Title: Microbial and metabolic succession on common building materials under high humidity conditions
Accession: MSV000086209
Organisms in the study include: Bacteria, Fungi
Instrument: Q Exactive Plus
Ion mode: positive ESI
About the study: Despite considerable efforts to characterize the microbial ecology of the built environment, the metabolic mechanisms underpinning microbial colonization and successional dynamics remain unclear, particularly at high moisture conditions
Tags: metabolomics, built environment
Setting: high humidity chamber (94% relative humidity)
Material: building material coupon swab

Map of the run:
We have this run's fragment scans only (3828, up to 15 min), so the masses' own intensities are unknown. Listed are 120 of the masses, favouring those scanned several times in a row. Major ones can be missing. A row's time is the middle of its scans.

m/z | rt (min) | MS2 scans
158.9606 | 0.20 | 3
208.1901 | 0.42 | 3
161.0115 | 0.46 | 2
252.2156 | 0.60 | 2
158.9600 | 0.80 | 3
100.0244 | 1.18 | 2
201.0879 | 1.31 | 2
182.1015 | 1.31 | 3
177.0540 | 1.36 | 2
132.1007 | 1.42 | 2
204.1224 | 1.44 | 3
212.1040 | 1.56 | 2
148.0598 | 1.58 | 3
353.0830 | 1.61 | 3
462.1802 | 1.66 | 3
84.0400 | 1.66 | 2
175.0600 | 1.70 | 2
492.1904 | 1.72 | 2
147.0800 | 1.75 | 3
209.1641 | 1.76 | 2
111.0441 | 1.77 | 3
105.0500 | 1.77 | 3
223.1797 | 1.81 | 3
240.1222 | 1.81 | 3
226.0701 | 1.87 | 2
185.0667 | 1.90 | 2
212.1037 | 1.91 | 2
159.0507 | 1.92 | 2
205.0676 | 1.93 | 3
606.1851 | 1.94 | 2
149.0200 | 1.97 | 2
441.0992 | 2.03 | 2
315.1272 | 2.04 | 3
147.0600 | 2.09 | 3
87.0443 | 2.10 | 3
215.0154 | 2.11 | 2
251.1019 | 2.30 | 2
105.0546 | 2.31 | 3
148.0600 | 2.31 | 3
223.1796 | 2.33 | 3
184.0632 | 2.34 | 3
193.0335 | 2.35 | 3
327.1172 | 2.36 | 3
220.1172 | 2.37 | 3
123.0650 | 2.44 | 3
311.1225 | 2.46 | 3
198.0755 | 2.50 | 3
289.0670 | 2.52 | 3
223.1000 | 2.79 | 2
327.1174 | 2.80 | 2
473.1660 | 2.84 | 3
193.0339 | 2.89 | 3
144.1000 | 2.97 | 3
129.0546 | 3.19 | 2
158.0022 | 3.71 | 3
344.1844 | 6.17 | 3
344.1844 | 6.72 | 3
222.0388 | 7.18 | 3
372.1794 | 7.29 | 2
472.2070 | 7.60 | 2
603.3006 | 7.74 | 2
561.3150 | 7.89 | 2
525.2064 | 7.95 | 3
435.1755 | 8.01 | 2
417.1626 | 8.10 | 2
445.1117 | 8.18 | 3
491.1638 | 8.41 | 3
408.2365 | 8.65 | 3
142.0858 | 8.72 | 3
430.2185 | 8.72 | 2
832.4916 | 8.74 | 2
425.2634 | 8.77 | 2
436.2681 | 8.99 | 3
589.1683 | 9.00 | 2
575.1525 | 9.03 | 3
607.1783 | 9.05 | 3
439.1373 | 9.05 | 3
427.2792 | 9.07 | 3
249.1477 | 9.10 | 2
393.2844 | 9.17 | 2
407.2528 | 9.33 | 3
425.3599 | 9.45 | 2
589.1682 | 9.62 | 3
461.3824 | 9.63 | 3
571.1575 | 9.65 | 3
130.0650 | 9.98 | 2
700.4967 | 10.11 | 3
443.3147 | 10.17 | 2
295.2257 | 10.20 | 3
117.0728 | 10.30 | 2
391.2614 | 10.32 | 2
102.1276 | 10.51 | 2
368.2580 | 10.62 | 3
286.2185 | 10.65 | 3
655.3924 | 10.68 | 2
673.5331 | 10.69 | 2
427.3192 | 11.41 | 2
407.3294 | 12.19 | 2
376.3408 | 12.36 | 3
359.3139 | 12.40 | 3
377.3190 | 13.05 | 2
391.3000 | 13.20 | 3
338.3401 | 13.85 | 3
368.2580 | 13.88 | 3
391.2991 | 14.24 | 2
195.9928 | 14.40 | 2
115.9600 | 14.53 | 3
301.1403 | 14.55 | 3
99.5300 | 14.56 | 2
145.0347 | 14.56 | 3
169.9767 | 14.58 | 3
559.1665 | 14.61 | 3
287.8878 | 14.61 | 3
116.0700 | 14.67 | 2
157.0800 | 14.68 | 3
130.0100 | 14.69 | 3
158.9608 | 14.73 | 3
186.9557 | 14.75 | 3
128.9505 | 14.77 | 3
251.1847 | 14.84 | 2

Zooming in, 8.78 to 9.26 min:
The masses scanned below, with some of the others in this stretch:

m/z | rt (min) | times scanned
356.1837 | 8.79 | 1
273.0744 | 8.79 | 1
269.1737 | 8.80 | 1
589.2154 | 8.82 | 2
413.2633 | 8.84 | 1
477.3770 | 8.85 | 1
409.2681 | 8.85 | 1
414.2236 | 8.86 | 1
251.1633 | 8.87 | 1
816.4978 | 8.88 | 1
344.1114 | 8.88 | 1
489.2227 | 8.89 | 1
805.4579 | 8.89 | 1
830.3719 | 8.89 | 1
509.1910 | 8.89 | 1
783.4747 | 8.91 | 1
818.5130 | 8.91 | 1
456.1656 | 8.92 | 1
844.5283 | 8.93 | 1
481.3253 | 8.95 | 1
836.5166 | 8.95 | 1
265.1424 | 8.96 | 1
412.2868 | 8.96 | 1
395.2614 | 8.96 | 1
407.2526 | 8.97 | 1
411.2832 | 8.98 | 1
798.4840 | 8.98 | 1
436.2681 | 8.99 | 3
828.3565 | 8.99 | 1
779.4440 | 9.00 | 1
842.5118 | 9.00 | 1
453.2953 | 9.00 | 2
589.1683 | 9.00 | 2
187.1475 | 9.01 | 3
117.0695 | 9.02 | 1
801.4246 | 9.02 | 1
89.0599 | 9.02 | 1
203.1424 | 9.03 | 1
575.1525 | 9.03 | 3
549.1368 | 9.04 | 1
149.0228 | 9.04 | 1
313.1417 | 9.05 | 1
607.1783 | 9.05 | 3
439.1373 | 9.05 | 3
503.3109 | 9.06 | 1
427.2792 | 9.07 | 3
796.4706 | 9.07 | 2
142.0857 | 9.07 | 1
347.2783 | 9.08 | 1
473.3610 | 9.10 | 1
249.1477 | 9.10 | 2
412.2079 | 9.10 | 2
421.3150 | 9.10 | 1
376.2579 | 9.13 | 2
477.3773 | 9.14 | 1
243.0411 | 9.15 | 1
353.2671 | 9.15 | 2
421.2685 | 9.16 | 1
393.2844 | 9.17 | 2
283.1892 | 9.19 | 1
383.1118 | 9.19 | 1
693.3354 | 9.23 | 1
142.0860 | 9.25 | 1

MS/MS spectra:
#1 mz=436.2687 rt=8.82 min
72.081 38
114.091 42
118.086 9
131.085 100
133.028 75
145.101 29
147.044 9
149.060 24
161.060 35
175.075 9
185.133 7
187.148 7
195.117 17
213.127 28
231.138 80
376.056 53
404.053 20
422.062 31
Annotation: Level 3: related to the [M+H]+ ion of Berkedrimane B, CC(=O)NC(C(=O)OC1CCC(C)(C)C2CC=C3C(=O)OCC3(O)C12C)C(C)C, with +C2H4 (+28.0313 Da). So [M+H]+ of C24H37NO6. The scaffold is a hypothesis.

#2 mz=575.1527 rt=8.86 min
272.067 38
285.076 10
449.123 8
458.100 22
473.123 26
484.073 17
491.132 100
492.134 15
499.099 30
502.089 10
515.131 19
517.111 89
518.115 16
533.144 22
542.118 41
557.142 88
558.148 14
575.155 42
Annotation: Assigned ions: 557.142 C31H25O10+, 517.111 C28H21O10+, 491.132 C27H23O9+, 473.123 C27H21O8+. Ion C31H27O11+, likely [M+H]+ of C31H26O11; structure open. (p = 0.98).
Ranked candidates for C31H26O11 [M+H]+:
COc1cc(OC)c2c(O)c3c(c(-c4c(O)cc5cc(O)c6c(=O)cc(C)oc6c5c4OC)c2c1)OC(C)(O)CC3=O 0.06
Aurasperone F, COc1cc(OC)c2c(O)c3c(=O)cc(C)oc3c(-c3c(O)cc4cc5c(c(O)c4c3OC)C(=O)CC(C)(O)O5)c2c1 0.05
not listed 0.89

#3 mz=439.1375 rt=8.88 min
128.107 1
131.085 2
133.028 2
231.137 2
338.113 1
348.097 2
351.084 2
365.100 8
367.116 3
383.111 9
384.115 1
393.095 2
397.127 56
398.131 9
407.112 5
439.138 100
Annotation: Assigned ions: 407.112 C23H19O7+, 397.127 C22H21O7+, 383.111 C21H19O7+, 365.100 C21H17O6+. Ion formula C24H23O8+; adduct and structure open. (p = 1.00) Likely class: Coumarins and derivatives.

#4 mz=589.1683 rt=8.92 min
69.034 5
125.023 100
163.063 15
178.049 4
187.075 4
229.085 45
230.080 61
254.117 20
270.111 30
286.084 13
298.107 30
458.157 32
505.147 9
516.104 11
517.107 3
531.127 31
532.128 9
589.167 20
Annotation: Ion C32H29O11+, likely [M+H]+ of C32H28O11; structure open. (p = 0.90). Likely class: Naphthopyrans. A better scan would help confirm this.
Ranked candidates for C32H28O11 [M+H]+:
Aurasperone E, COc1cc(OC)c2c(O)c3c(=O)cc(C)oc3c(-c3c(OC)cc4cc5c(c(O)c4c3OC)C(=O)CC(C)(O)O5)c2c1 0.07
Rubasperone F, COc1cc(OC)c2c(O)c3c(=O)cc(C)oc3c(-c3c(OC)cc(OC)c4c(O)c5c(cc34)OC(C)(O)CC5=O)c2c1 0.05
2-hydroxydihydronigerone, COc1cc(OC)c2c(O)c3c(c(-c4c5cc(OC)cc(OC)c5c(O)c5c(=O)cc(C)oc45)c2c1)OC(C)(O)CC3=O 0.05
not listed 0.83

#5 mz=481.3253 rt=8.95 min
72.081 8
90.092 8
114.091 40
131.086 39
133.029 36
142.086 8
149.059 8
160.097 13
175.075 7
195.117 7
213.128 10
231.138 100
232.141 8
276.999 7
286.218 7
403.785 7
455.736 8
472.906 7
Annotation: Small ions: 160.097 C7H14NO3+, 142.086 C7H12NO2+, 131.086 C10H11+, 114.091 C6H12NO+, 72.081 C4H10N+. Tentative formulas, best first: C26H45N2O6+ 0.45.

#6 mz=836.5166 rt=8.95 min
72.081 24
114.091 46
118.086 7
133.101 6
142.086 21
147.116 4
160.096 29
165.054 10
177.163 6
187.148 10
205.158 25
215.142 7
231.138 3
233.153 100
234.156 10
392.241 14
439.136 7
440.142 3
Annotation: Small ions: 133.101 C10H13+, 118.086 C5H12NO2+, 114.091 C6H12NO+, 72.081 C4H10N+.

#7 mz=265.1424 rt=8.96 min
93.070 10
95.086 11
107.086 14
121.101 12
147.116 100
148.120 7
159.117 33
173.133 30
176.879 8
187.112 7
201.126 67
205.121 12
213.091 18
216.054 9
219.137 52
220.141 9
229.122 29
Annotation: Assigned ions: 219.137 C14H19O2+, 173.133 C13H17+, 159.117 C12H15+, 147.116 C11H15+. Ion C15H21O4+, likely [M+H]+ of C15H20O4; structure open. (p = 0.94).
Ranked candidates for C15H20O4 [M+H]+:
C=C1C(=O)OCC1CC=C(C)CC1CC(C)C(=O)O1 0.36
Leptosphin B, C=CC1=C(C2COC(=O)C2CC(=O)O)CC(C)(C)C1 0.04
not listed 0.60

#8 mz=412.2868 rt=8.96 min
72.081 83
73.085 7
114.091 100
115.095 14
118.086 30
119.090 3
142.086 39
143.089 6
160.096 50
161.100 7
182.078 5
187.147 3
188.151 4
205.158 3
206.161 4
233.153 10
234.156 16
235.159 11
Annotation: Ion C22H39N2O5+, likely [M+NH4]+ of C22H35NO5; structure open. What was isolated is the M+1 isotope of that ion. (p = 0.76)

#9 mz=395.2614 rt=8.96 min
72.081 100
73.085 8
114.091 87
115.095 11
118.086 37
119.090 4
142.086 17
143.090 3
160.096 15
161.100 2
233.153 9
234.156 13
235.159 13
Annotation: Small ions: 118.086 C5H12NO2+, 114.091 C6H12NO+, 72.081 C4H10N+.

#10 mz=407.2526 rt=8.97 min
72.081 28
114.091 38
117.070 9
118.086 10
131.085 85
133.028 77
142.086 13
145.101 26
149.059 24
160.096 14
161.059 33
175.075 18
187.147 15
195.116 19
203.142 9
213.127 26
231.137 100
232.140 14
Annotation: Assigned ions: 231.137 C15H19O2+, 131.085 C10H11+. [M+NH4]+ of C22H31NO5; best candidate, uncertain: Purpuride D, CC(=O)NC(C(=O)OC1CCC(C)(C)C2C=CC3=C(COC3=O)C12C)C(C)C. (p = 0.67).
Ranked candidates for C22H31NO5 [M+NH4]+:
Purpuride D, CC(=O)NC(C(=O)OC1CCC(C)(C)C2C=CC3=C(COC3=O)C12C)C(C)C 0.67
not listed 0.33

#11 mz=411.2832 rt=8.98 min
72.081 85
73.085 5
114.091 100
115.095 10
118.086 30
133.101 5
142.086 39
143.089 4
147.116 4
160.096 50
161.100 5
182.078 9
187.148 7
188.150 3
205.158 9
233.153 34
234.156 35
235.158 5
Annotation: Fragments: 160.096 C7H14NO3+, 142.086 C7H12NO2+, 114.091 C6H12NO+, 72.081 C4H10N+. Ion C22H39N2O5+, likely [M+NH4]+ of C22H35NO5; structure open. (p = 0.84).
Ranked candidates for C22H35NO5 [M+NH4]+:
CC(=O)NC(C(=O)OC1CCC(C)(C)C2CCC3C(=O)OCC3C12C)C(C)C (in silico) 0.18
not listed 0.82

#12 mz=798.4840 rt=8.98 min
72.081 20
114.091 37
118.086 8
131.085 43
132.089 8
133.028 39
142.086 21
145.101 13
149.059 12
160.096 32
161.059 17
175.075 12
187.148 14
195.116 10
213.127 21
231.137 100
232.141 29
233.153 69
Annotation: Ion formula probably C40H64N9O8+. Another ion of the same compound would help confirm this. (p = 0.76)

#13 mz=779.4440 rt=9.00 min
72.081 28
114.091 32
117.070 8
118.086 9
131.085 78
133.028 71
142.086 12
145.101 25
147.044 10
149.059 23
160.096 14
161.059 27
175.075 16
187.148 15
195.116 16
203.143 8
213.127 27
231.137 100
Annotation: Appears at about the same time as scan 10, and together they fit one molecule, C22H31NO5, as [M+NH4]+ there and [2M+H]+ here. The ion is then C44H63N2O10+.

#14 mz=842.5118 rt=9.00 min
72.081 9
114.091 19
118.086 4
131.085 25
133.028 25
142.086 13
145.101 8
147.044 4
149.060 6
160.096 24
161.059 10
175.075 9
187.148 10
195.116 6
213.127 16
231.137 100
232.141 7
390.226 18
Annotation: Small ions: 145.101 C11H13+, 131.085 C10H11+, 114.091 C6H12NO+, 72.081 C4H10N+.

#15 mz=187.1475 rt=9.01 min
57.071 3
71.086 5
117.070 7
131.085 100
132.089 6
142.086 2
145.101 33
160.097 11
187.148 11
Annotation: Ion formula C14H19+; adduct and structure open. (p = 0.99)

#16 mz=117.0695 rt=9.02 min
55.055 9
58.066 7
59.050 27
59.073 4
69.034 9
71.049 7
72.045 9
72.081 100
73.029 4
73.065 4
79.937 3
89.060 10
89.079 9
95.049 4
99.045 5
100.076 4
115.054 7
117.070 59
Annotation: Ion formula probably C9H9+. This spectrum alone may not be enough to confirm it. Much of the strong signal is not assigned to this ion.

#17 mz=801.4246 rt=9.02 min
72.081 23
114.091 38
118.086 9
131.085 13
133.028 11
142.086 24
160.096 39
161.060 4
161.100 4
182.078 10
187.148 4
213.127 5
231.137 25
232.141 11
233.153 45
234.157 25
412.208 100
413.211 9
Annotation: Elutes with scan 10, and together they fit one molecule, C22H31NO5, as [M+NH4]+ there and [2M+Na]+ here. The ion is then C44H62N2NaO10+.

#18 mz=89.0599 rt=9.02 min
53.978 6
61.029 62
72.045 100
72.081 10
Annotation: Precursor loses C2H4 to 61.029. Ion formula probably C4H9O2+. May be an in-source fragment. Much of the strong signal is not assigned to this ion.

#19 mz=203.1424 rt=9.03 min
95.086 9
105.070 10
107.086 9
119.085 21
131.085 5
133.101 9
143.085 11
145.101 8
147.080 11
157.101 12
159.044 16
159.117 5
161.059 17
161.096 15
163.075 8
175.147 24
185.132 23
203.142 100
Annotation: Fragment formulas: 185.132 C14H17+, 175.147 C13H19+, 161.096 C11H13O+, 157.101 C12H13+, 147.080 C10H11O+, 119.085 C9H11+. Ion formula C14H19O+; adduct and structure open. (p = 1.00)

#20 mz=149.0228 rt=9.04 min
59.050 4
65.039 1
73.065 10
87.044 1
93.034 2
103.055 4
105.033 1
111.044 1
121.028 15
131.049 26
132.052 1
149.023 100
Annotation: Precursor loses CO to 121.028. Ion formula C8H5O3+; adduct and structure open. A better scan would help confirm this.

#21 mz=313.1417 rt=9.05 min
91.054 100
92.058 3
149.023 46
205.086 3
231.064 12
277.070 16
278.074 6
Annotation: [M+H]+ of C19H20O4; a weak lead is Benzyl butyl phthalate, CCCCOC(=O)c1ccccc1C(=O)OCc1ccccc1 or something close to it. (p = 0.50)

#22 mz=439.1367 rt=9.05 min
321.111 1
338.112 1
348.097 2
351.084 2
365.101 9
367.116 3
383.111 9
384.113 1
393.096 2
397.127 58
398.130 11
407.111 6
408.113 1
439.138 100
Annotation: Fragments: 407.111 C23H19O7+, 397.127 C22H21O7+, 383.111 C21H19O7+, 365.101 C21H17O6+. Ion formula C24H23O8+; adduct and structure open. (p = 1.00)

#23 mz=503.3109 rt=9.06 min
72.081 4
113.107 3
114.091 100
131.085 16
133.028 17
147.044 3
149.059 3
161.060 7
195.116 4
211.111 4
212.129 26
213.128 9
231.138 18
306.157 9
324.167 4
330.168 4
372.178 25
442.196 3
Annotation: Ion formula probably C28H43N2O6+. (p = 0.59)

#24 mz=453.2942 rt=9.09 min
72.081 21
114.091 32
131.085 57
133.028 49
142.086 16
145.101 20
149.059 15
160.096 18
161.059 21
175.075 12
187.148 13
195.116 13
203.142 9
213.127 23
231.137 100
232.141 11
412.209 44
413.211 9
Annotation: This mass peaks at the same time as that of scan 1, and together they fit one molecule, C24H37NO6, as [M+H]+ there and [M+NH4]+ here. That would make the ion C24H41N2O6+.

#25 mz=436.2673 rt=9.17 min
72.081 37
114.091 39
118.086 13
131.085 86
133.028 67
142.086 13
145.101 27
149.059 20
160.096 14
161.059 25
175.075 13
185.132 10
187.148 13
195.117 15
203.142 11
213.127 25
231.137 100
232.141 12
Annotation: Level 3: related to the [M+H]+ ion of Berkedrimane B, CC(=O)NC(C(=O)OC1CCC(C)(C)C2CC=C3C(=O)OCC3(O)C12C)C(C)C, with +C2H4 (+28.0313 Da). Likely C24H37NO6, observed as [M+H]+. The formula is firmer than the structure.

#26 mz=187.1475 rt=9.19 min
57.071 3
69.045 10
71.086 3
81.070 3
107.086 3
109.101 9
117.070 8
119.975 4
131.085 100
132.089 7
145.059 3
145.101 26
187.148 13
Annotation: Fragments: 145.101 C11H13+, 131.085 C10H11+, 109.101 C8H13+. Ion formula C14H19+; adduct and structure open. (p = 0.99)

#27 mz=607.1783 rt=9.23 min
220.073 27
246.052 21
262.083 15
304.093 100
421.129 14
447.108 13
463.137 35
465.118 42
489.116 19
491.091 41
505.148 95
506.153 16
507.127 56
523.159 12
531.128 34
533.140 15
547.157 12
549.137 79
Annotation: Ion formula C32H31O12+; adduct and structure open. (p = 0.98) Likely class: Naphthopyrans.

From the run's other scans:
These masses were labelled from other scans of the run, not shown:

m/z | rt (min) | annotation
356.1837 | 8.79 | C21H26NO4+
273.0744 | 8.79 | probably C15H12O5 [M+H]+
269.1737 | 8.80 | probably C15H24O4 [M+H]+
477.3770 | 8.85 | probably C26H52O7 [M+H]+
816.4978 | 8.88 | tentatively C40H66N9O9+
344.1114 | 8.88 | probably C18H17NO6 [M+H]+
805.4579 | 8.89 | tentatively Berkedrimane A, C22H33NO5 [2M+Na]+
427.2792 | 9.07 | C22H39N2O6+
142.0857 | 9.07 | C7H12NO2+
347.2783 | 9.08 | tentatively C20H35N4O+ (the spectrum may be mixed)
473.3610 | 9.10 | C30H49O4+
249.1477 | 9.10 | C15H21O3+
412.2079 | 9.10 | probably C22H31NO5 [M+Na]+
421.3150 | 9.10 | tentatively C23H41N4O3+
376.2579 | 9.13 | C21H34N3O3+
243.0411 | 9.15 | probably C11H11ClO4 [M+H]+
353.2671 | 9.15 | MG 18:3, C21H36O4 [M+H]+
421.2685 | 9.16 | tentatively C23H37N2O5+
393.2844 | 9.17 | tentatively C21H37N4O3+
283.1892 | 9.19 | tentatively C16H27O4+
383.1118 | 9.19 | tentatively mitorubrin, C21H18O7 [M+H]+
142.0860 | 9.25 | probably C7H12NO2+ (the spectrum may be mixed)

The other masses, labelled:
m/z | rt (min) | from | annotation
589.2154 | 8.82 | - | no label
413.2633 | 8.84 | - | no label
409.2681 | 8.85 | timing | probably [M+NH4]+ of the molecule that gives 805.4579 (tentatively Berkedrimane A)
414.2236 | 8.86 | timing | probably [M+Na]+ of the molecule that gives 805.4579 (tentatively Berkedrimane A)
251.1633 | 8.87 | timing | probably [M+H-H2O]+ of the molecule that gives 269.1737 (C15H24O4)
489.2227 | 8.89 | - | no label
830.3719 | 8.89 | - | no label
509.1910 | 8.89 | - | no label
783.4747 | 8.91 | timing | probably [2M+H]+ of the molecule that gives 805.4579 (tentatively Berkedrimane A)
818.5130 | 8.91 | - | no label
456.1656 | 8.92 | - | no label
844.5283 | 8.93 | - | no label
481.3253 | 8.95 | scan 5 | no label
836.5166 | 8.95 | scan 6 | no label
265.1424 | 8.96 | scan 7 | probably C15H20O4 [M+H]+
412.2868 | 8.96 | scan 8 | perhaps an isotope peak of C22H39N2O5+
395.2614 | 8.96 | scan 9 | no label
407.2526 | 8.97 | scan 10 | tentatively Purpuride D, C22H31NO5 [M+NH4]+
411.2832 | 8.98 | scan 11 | probably C22H35NO5 [M+NH4]+
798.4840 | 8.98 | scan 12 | tentatively C40H64N9O8+
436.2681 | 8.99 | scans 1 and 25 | probably C24H37NO6 [M+H]+
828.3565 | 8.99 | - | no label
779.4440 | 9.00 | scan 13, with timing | probably [2M+H]+ of the molecule that gives 407.2526 (tentatively Purpuride D)
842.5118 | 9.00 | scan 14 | no label
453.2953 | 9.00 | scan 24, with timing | probably [M+NH4]+ of the molecule that gives 436.2681 (C24H37NO6)
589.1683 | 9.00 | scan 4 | probably C32H28O11 [M+H]+
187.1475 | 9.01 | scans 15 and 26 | C14H19+
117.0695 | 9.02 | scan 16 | tentatively C9H9+ (the spectrum may be mixed)
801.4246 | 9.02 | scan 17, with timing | probably [2M+Na]+ of the molecule that gives 407.2526 (tentatively Purpuride D)
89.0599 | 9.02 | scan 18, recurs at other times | tentatively C4H9O2+ (the spectrum may be mixed) (perhaps background, or a peak's tail)
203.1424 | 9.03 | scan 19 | C14H19O+
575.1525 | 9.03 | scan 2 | probably C31H26O11 [M+H]+
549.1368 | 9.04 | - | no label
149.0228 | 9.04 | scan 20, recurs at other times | probably C8H5O3+ (perhaps background, or a peak's tail)
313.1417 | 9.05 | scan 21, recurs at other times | tentatively Benzyl butyl phthalate or an isomer, C19H20O4 [M+H]+, usually a lab contaminant (perhaps background, or a peak's tail)
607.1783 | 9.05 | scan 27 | C32H31O12+
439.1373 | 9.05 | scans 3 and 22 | C24H23O8+
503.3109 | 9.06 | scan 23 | tentatively C28H43N2O6+
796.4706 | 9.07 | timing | probably [2M+NH4]+ of the molecule that gives 412.2079 (C22H31NO5)
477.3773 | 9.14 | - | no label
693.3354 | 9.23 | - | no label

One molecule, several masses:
- At 8.80 min, 2 masses probably come from one molecule, C15H24O4: 269.1737 [M+H]+ and 251.1633 [M+H-H2O]+.
- At 8.89 min, 4 masses probably come from one molecule, tentatively Berkedrimane A (C22H33NO5): 805.4579 [2M+Na]+, 414.2236 [M+Na]+, 409.2681 [M+NH4]+ and 783.4747 [2M+H]+.
- At 8.97 min, 3 masses probably come from one molecule, tentatively Purpuride D (C22H31NO5): 407.2526 [M+NH4]+, 779.4440 [2M+H]+ and 801.4246 [2M+Na]+.
- At 8.99 min, 2 masses probably come from one molecule, C24H37NO6: 436.2681 [M+H]+ and 453.2953 [M+NH4]+.
- At 9.10 min, 2 masses probably come from one molecule, C22H31NO5: 412.2079 [M+Na]+ and 796.4706 [2M+NH4]+.